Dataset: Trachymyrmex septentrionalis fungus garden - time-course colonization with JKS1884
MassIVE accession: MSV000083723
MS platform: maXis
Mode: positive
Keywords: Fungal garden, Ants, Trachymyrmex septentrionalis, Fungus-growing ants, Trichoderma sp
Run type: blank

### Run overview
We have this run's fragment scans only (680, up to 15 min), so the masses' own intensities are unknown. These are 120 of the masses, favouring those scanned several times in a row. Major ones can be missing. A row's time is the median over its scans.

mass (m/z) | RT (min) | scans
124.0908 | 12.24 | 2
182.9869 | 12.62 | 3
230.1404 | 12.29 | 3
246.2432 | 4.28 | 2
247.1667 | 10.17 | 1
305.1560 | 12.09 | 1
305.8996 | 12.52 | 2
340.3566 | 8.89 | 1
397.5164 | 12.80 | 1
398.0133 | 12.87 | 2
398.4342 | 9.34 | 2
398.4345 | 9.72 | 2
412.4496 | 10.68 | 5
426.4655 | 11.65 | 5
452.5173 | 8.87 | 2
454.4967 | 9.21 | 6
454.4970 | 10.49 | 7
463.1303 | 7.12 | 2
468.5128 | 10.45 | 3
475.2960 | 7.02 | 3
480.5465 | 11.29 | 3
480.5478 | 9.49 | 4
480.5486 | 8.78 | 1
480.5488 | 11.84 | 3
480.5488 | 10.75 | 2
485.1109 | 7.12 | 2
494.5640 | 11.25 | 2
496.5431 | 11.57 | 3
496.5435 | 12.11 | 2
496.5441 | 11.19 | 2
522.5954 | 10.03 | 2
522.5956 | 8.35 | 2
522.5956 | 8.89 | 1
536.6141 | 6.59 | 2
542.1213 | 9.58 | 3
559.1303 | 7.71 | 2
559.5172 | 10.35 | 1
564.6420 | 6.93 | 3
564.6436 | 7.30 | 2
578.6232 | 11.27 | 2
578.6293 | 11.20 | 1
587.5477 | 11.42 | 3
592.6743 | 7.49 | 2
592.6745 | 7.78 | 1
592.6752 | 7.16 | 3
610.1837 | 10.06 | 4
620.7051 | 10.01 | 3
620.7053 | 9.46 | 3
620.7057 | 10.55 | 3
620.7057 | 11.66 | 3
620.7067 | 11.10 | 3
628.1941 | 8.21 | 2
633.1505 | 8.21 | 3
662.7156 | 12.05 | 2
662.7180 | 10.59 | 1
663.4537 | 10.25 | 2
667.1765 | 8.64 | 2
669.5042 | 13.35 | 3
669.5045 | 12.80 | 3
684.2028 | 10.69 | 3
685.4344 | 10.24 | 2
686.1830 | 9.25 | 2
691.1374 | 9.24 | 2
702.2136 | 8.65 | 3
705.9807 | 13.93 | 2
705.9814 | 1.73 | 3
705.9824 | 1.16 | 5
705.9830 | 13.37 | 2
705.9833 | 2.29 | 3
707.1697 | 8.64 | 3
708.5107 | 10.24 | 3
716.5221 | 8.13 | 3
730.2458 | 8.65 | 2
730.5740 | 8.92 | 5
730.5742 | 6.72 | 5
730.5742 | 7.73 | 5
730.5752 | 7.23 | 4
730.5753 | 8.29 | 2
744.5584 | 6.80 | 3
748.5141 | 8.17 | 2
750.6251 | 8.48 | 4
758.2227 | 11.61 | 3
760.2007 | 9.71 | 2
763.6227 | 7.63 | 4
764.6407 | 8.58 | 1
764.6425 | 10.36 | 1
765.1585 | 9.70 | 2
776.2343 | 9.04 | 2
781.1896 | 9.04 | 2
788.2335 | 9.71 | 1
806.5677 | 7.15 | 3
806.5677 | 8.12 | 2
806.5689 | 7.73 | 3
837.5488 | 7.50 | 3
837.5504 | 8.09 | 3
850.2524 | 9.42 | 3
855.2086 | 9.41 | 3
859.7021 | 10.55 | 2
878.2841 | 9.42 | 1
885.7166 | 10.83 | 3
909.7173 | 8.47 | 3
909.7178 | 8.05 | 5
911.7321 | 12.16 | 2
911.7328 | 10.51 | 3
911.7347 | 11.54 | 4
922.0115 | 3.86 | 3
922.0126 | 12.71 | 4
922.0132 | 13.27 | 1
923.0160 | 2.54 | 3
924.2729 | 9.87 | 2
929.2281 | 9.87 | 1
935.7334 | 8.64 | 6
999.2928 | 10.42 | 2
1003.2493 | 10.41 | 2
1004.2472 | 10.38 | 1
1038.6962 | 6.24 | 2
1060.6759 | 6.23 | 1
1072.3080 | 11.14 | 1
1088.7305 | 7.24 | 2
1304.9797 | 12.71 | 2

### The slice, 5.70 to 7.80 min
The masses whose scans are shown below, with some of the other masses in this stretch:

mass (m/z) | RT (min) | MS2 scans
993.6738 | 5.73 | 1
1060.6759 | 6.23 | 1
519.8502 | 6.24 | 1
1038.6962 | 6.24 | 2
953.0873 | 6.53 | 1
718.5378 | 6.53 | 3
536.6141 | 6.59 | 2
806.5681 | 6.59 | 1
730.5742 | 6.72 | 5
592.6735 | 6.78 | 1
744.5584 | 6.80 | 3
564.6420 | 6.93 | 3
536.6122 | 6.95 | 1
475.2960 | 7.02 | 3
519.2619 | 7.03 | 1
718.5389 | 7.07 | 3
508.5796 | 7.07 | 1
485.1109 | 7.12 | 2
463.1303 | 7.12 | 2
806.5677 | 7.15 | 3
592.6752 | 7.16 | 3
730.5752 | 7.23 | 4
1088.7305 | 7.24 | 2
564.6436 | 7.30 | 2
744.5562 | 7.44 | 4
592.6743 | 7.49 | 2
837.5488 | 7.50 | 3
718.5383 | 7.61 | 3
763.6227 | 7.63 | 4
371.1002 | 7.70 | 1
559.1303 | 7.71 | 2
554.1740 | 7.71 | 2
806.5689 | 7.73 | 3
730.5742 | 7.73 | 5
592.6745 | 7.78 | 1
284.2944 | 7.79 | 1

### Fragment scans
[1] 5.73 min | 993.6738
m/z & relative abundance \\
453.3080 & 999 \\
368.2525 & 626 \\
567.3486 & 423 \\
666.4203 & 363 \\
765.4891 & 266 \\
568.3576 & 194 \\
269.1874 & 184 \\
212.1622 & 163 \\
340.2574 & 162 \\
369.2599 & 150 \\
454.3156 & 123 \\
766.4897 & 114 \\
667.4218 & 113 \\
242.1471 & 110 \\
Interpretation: Ion C49H89N10O11+, likely [M+H]+ of C49H88N10O11; structure open.
Assigned peaks: 269.1874 = C14H25N2O3+ | 212.1622 = C8H18N7+

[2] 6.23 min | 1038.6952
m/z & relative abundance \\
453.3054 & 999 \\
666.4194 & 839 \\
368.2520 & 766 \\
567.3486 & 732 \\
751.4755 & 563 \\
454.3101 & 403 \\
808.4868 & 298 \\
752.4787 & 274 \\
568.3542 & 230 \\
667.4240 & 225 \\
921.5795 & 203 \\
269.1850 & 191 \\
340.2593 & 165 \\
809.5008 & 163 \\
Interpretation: Ion C50H92N11O12+, likely [M+H]+ of C50H91N11O12; structure open.
Assigned peaks: 921.5795 = C44H77N10O11+ | 808.4868 = C39H66N7O11+
Candidates for C50H91N11O12 [M+H]+, with the chance of each: 0.48 CCCCCCCC(=O)NC(C)(C)C(=O)NCC(=O)NC(C(=O)NC(C)(C)C(=O)NCC(=O)NCC(=O)NC(C(=O)NC(C)(C)C(=O)NCC(=O)NC(C(=O)NC(CO)CC(C)C)C(C)CC)C(C)C)C(C)C | 0.52 something else

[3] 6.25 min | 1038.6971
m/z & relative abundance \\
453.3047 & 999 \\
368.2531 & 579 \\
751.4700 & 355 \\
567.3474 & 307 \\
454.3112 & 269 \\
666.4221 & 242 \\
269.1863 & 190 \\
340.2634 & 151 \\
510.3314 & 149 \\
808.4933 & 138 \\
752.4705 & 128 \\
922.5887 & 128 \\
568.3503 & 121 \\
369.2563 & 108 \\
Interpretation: Ion C50H92N11O12+, likely [M+H]+ of C50H91N11O12; structure open.
Candidates for C50H91N11O12 [M+H]+, with the chance of each: 0.48 CCCCCCCC(=O)NC(C)(C)C(=O)NCC(=O)NC(C(=O)NC(C)(C)C(=O)NCC(=O)NCC(=O)NC(C(=O)NC(C)(C)C(=O)NCC(=O)NC(C(=O)NC(CO)CC(C)C)C(C)CC)C(C)C)C(C)C | 0.52 something else

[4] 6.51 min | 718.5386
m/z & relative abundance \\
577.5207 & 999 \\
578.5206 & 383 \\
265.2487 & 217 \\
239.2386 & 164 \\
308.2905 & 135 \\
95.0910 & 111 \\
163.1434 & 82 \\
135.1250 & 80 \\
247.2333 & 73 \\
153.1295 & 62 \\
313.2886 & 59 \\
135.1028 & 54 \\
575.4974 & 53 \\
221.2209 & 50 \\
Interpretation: [M+H]+ of PE 34:1, C39H76NO8P (rule-based lipid annotation). Only the total of carbons and double bonds is known.
Assigned peaks: 577.5207 = C37H69O4+ | 313.2886 = C23H37+ | 239.2386 = C16H31O+ | 135.1028 = C6H15O3+

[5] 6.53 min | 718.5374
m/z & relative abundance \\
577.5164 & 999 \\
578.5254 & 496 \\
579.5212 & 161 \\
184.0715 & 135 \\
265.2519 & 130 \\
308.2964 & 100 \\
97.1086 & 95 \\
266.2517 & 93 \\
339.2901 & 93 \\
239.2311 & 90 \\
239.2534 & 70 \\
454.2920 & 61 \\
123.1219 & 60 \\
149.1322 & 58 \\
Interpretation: The ion is C39H77NO8P+.
Assigned peaks: 339.2901 = C21H39O3+ | 308.2964 = C20H38NO+ | 149.1322 = C11H17+

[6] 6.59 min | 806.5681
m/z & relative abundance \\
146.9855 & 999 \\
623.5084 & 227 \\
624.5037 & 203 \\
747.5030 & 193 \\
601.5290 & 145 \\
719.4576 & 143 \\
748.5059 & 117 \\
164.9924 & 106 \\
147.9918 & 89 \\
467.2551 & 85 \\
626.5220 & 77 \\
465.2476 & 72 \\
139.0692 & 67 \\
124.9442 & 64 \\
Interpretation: Ion formula probably C44H82NNaO8P+.
Assigned peaks: 748.5059 = C41H74NaO8P+• | 164.9924 = C2H7NaO5P+ | 146.9855 = C4H4O4P+

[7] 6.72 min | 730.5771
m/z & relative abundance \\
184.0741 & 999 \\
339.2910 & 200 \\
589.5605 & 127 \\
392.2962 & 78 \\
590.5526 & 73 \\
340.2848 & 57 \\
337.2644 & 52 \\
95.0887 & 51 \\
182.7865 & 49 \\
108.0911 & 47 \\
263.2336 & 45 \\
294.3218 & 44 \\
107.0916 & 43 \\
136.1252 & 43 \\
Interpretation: The ion is C41H81NO7P+. Class: Glycerophospholipids. A better scan would help confirm this.
Assigned peaks: 590.5526 = C38H72NO3+ | 589.5605 = C39H73O3+ | 340.2848 = C20H38NO3+ | 339.2910 = C21H39O3+ | 184.0741 = C5H15NO4P+

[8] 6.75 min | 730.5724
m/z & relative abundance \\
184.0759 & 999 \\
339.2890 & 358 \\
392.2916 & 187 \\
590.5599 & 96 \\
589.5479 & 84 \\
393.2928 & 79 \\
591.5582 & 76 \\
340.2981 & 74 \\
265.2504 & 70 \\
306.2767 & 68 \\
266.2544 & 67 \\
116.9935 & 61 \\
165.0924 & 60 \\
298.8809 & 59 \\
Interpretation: The ion is C41H81NO7P+. Class: Glycerophospholipids.
Assigned peaks: 392.2916 = C24H40O4+• | 339.2890 = C21H39O3+ | 184.0759 = C12H10NO+ | 165.0924 = C10H13O2+

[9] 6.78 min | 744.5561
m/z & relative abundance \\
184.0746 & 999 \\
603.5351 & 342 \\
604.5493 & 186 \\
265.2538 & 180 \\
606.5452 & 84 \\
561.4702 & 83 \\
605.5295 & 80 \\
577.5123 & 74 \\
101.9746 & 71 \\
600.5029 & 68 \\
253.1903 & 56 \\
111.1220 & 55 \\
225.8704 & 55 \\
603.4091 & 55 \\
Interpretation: Ion formula probably C41H79NO8P+.
Assigned peaks: 606.5452 = C38H72NO4+ | 605.5295 = C35H74O5P+ | 604.5493 = C35H75NO4P+ | 603.5351 = C39H71O4+ | 603.4091 = C32H60O8P+ | 600.5029 = C38H66NO4+ | 265.2538 = C18H33O+ | 184.0746 = C5H15NO4P+

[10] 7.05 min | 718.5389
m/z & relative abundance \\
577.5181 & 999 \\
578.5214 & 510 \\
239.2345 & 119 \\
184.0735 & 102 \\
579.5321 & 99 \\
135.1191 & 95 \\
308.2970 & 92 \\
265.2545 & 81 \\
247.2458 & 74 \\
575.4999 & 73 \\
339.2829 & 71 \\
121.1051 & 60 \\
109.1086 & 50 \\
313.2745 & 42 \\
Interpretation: The ion is C39H77NO8P+.
Assigned peaks: 577.5181 = C37H69O4+ | 313.2745 = C19H37O3+ | 308.2970 = C20H38NO+ | 265.2545 = C18H33O+ | 184.0735 = C5H15NO4P+

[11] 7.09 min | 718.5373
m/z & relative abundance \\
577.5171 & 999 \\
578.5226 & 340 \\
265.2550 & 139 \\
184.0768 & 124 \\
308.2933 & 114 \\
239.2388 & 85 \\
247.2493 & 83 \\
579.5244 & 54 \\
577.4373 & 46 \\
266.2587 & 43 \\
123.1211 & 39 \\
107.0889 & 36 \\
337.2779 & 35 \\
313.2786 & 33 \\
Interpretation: The ion is C39H77NO8P+.
Assigned peaks: 265.2550 = C18H33O+ | 239.2388 = C16H31O+ | 184.0768 = C12H10NO+

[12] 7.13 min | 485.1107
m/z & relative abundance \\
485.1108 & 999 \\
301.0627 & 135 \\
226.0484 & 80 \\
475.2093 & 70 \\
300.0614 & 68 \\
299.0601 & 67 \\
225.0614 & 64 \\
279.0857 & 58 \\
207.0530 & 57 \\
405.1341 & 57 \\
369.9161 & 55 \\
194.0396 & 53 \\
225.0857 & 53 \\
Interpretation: The ion is C23H21F3N2NaO3S+. This ion alone may not settle the call.
Assigned peaks: 485.1108 = C23H21F3N2NaO3S+ precursor | 405.1341 = C23H19F3NNaO+• | 225.0614 = C9H9F3N2Na+ | 207.0530 = C11H8N2NaO+

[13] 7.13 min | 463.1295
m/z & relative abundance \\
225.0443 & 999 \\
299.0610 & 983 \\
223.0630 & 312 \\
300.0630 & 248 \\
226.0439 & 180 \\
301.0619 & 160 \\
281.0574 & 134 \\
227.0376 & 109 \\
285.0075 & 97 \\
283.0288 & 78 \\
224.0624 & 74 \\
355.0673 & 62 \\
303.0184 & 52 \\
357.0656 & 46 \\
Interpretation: Reads as siloxane background ion.

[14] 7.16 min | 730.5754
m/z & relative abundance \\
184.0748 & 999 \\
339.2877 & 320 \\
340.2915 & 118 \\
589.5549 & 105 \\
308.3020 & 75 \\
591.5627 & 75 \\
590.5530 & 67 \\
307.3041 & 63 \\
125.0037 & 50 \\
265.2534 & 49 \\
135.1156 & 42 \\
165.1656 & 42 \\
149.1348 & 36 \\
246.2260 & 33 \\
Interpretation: The ion is C41H81NO7P+. Class: Glycerophospholipids.
Assigned peaks: 590.5530 = C38H72NO3+ | 589.5549 = C39H73O3+ | 265.2534 = C18H33O+ | 184.0748 = C5H15NO4P+ | 165.1656 = C12H21+

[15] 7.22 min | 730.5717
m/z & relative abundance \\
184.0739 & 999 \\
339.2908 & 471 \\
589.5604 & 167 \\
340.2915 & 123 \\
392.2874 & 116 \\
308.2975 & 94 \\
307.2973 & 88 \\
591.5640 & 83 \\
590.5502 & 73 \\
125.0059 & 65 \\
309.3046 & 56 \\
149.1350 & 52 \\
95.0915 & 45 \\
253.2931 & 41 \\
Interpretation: The ion is C41H81NO7P+.
Assigned peaks: 590.5502 = C38H72NO3+ | 589.5604 = C39H73O3+ | 339.2908 = C21H39O3+ | 308.2975 = C20H38NO+ | 184.0739 = C5H15NO4P+

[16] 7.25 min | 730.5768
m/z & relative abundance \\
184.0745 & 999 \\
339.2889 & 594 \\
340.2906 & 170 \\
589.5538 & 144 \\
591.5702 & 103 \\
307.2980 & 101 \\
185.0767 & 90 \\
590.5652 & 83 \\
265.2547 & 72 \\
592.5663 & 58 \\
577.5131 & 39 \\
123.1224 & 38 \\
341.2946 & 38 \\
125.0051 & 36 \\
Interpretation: The ion is C41H81NO7P+. Class: Glycerophospholipids.
Assigned peaks: 592.5663 = C38H74NO3+ | 591.5702 = C39H75O3+ | 590.5652 = C35H77NO3P+ | 339.2889 = C21H39O3+ | 265.2547 = C18H33O+ | 184.0745 = C5H15NO4P+

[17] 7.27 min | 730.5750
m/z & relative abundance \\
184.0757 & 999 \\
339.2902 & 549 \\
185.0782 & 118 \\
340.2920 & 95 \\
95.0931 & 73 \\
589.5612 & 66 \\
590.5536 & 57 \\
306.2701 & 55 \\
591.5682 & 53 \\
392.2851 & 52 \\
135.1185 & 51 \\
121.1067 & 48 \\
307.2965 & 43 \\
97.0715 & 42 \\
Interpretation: Ion formula probably C41H81NO7P+.
Assigned peaks: 590.5536 = C38H72NO3+ | 589.5612 = C39H73O3+ | 339.2902 = C21H39O3+ | 184.0757 = C12H10NO+ | 135.1185 = C10H15+

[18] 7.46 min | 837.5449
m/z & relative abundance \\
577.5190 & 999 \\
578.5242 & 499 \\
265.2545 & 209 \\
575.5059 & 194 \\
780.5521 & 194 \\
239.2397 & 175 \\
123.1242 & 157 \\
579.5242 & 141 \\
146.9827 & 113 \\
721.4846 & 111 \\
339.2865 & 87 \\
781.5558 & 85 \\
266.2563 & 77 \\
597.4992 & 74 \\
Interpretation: Ion C43H82O13P+, likely [M+H]+ of C43H81O13P; structure open. Class: Glycerophospholipids.
Assigned peaks: 721.4846 = C41H70O8P+ | 577.5190 = C37H69O4+ | 575.5059 = C37H67O4+ | 265.2545 = C18H33O+ | 239.2397 = C16H31O+

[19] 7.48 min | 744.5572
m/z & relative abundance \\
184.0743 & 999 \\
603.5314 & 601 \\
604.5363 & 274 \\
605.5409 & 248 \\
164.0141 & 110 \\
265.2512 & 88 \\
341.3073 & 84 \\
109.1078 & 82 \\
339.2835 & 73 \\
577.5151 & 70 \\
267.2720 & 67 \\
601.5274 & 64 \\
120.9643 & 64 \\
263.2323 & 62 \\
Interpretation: Ion formula probably C41H79NO8P+. A better scan would help confirm this.
Assigned peaks: 341.3073 = C21H41O3+ | 184.0743 = C5H15NO4P+

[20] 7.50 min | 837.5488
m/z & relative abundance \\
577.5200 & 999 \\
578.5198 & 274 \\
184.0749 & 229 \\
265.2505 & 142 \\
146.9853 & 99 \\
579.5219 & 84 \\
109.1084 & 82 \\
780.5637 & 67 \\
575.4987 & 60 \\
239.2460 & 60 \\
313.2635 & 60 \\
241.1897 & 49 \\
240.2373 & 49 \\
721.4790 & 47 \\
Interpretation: Ion C43H82O13P+, likely [M+H]+ of C43H81O13P; structure open.
Assigned peaks: 577.5200 = C37H69O4+ | 146.9853 = C4H4O4P+

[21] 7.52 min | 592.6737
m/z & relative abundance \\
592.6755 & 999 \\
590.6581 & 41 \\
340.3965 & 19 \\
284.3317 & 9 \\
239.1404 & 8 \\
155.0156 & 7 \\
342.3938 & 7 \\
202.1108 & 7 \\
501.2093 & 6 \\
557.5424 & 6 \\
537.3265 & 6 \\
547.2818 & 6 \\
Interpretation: Ion formula probably C41H86N+. A better scan would help confirm this.

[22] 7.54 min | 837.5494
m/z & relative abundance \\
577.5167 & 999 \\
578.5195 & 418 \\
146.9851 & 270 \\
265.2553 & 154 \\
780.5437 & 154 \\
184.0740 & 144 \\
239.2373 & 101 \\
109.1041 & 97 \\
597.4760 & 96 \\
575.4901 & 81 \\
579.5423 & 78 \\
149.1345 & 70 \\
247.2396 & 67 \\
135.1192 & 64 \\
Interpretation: Ion C43H82O13P+, likely [M+H]+ of C43H81O13P; structure open.
Assigned peaks: 597.4760 = C35H65O7+ | 575.4901 = C33H67O7+ | 265.2553 = C18H33O+ | 239.2373 = C16H31O+ | 146.9851 = C4H4O4P+

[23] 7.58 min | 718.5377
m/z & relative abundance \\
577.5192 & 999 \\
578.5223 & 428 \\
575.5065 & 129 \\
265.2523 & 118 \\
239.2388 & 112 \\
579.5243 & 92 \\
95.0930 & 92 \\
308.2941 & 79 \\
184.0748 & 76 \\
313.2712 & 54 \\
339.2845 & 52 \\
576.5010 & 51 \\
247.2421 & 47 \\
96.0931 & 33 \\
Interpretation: The ion is C39H77NO8P+.
Assigned peaks: 577.5192 = C37H69O4+ | 576.5010 = C36H66NO4+ | 575.5065 = C37H67O4+ | 265.2523 = C18H33O+ | 247.2421 = C18H31+ | 239.2388 = C16H31O+ | 184.0748 = C5H15NO4P+

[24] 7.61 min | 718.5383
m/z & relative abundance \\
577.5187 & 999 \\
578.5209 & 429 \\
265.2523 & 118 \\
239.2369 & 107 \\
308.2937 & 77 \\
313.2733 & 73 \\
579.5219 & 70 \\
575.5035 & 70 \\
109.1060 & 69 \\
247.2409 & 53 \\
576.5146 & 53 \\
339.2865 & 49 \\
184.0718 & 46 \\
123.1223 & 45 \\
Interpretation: PE 34:1, C39H76NO8P, [M+H]+; phosphatidylethanolamine by its class-specific fragments.
Assigned peaks: 577.5187 = C37H69O4+ | 576.5146 = C33H71NO4P+ | 575.5035 = C37H67O4+ | 313.2733 = C19H37O3+ | 265.2523 = C18H33O+ | 239.2369 = C16H31O+

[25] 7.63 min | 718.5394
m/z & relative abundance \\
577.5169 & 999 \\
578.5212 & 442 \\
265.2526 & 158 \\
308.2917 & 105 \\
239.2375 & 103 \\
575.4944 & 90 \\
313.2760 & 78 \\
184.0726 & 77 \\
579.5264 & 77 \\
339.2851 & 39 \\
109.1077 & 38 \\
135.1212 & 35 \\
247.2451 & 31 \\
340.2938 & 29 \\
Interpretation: The ion is C39H77NO8P+. Class: Glycerophospholipids.
Assigned peaks: 313.2760 = C19H37O3+ | 265.2526 = C18H33O+ | 239.2375 = C16H31O+

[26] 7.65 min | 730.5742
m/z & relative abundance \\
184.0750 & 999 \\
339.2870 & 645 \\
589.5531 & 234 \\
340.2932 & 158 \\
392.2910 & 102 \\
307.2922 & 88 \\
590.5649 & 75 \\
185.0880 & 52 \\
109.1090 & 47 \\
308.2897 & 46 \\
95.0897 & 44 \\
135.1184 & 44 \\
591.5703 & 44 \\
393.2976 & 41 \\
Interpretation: The ion is C41H81NO7P+. Class: Glycerophospholipids. A better scan would help confirm this.
Assigned peaks: 591.5703 = C39H75O3+ | 590.5649 = C35H77NO3P+ | 184.0750 = C5H15NO4P+ | 135.1184 = C10H15+

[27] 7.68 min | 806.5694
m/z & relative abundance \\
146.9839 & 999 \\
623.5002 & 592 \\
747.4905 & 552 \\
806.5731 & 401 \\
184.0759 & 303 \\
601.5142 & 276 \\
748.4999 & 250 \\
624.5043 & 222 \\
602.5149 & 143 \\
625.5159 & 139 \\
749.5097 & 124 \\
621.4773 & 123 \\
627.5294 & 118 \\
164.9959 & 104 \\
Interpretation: Ion formula probably C44H82NNaO8P+.
Assigned peaks: 806.5731 = C44H82NNaO8P+ precursor | 749.5097 = C41H75NaO8P+ (loss of C3H7N) | 184.0759 = C12H10NO+ | 146.9839 = C4H4O4P+

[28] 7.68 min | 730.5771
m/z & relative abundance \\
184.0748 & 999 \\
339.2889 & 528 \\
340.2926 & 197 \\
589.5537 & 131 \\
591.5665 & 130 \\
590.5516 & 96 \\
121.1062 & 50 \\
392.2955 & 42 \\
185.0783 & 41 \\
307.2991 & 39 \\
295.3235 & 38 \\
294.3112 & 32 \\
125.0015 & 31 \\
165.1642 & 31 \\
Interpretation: The ion is C41H81NO7P+.
Assigned peaks: 590.5516 = C38H72NO3+ | 339.2889 = C21H39O3+ | 184.0748 = C5H15NO4P+

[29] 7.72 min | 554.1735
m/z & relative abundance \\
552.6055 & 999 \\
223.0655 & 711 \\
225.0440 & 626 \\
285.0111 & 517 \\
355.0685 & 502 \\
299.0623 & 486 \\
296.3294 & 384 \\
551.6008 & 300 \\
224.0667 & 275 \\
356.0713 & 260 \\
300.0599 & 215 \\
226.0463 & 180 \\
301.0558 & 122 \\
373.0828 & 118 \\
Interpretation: Reads as siloxane background ion. A better scan would help confirm this.

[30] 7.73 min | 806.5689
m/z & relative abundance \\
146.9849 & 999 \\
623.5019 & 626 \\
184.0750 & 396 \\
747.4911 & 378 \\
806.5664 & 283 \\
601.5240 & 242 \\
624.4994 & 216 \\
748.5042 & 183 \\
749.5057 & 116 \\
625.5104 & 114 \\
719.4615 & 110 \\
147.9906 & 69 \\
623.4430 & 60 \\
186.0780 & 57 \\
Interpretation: Ion formula probably C44H82NNaO8P+.
Assigned peaks: 806.5664 = C44H82NNaO8P+ precursor | 749.5057 = C40H73NNaO8P+• | 748.5042 = C41H74NaO8P+• | 719.4615 = C39H69NaO8P+ (loss of C5H13N) | 601.5240 = C39H69O4+ | 146.9849 = C4H4O4P+

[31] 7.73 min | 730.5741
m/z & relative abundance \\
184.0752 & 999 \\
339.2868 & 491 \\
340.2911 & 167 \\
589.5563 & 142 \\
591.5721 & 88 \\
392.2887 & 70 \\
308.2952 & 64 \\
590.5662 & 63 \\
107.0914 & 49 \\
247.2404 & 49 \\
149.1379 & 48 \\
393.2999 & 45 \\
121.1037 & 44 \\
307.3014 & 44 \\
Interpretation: The ion is C41H81NO7P+.
Assigned peaks: 591.5721 = C39H75O3+ | 590.5662 = C35H77NO3P+ | 589.5563 = C39H73O3+ | 393.2999 = C24H41O4+ | 308.2952 = C20H38NO+ | 307.3014 = C21H39O+ | 184.0752 = C5H15NO4P+

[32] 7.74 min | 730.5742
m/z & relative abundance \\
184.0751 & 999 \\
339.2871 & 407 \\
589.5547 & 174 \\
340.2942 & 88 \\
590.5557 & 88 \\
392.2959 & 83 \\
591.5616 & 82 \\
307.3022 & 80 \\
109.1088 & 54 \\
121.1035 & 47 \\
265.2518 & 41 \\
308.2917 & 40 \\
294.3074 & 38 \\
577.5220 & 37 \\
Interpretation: The ion is C41H81NO7P+. A better scan would help confirm this.
Assigned peaks: 590.5557 = C38H72NO3+ | 589.5547 = C39H73O3+ | 307.3022 = C21H39O+ | 184.0751 = C5H15NO4P+

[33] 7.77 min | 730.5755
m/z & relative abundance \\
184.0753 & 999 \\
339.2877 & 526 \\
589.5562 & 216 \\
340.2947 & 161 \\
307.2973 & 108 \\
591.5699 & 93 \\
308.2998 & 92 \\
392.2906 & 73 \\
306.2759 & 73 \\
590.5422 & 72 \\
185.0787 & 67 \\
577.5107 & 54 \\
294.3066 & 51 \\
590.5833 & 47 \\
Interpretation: The ion is C41H81NO7P+. Class: Glycerophospholipids. A better scan would help confirm this.
Assigned peaks: 589.5562 = C39H73O3+ | 184.0753 = C5H15NO4P+

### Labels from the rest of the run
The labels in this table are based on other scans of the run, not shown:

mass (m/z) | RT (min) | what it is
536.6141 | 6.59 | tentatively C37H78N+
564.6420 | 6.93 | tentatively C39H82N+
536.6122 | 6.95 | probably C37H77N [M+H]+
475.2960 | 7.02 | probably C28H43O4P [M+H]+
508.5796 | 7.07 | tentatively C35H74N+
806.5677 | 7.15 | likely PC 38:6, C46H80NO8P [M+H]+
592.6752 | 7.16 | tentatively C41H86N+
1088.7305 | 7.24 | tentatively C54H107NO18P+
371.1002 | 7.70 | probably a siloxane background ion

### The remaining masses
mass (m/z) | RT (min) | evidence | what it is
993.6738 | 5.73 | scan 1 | probably C49H88N10O11 [M+H]+
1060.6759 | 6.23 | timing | probably [M+Na]+ of the molecule that gives 1038.6962 (C50H91N11O12)
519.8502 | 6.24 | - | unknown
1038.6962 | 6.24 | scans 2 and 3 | probably C50H91N11O12 [M+H]+
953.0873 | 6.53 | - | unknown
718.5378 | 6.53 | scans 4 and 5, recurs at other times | PE 34:1, C39H76NO8P [M+H]+ (perhaps background, or a peak's tail)
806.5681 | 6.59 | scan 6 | tentatively C44H82NNaO8P+
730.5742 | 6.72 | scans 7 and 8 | probably C41H81NO7P+
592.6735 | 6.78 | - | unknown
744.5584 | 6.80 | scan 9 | tentatively C41H79NO8P+
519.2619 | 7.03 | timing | probably [M+2Na-H]+ of the molecule that gives 475.2960 (C28H43O4P)
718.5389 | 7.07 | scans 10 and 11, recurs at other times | C39H77NO8P+ (perhaps background, or a peak's tail)
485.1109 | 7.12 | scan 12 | probably C23H21F3N2NaO3S+
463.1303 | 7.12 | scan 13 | probably a siloxane background ion
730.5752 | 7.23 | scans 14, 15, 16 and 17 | C41H81NO7P+
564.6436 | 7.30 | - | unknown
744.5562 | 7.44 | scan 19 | tentatively C41H79NO8P+
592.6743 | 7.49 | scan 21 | tentatively C41H86N+
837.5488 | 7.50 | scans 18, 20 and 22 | probably C43H81O13P [M+H]+
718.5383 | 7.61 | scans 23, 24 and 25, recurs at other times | PE 34:1, C39H76NO8P [M+H]+ (perhaps background, or a peak's tail)
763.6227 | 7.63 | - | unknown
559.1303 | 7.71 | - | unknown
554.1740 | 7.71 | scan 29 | probably a siloxane background ion
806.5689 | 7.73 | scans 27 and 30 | tentatively C44H82NNaO8P+
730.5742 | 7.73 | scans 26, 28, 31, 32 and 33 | probably C41H81NO7P+
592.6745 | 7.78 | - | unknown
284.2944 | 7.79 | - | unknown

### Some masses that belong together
- At 6.24 min, 2 masses probably come from one molecule, C50H91N11O12: 1038.6962 [M+H]+ and 1060.6759 [M+Na]+.
- At 7.02 min, 2 masses probably come from one molecule, C28H43O4P: 475.2960 [M+H]+ and 519.2619 [M+2Na-H]+.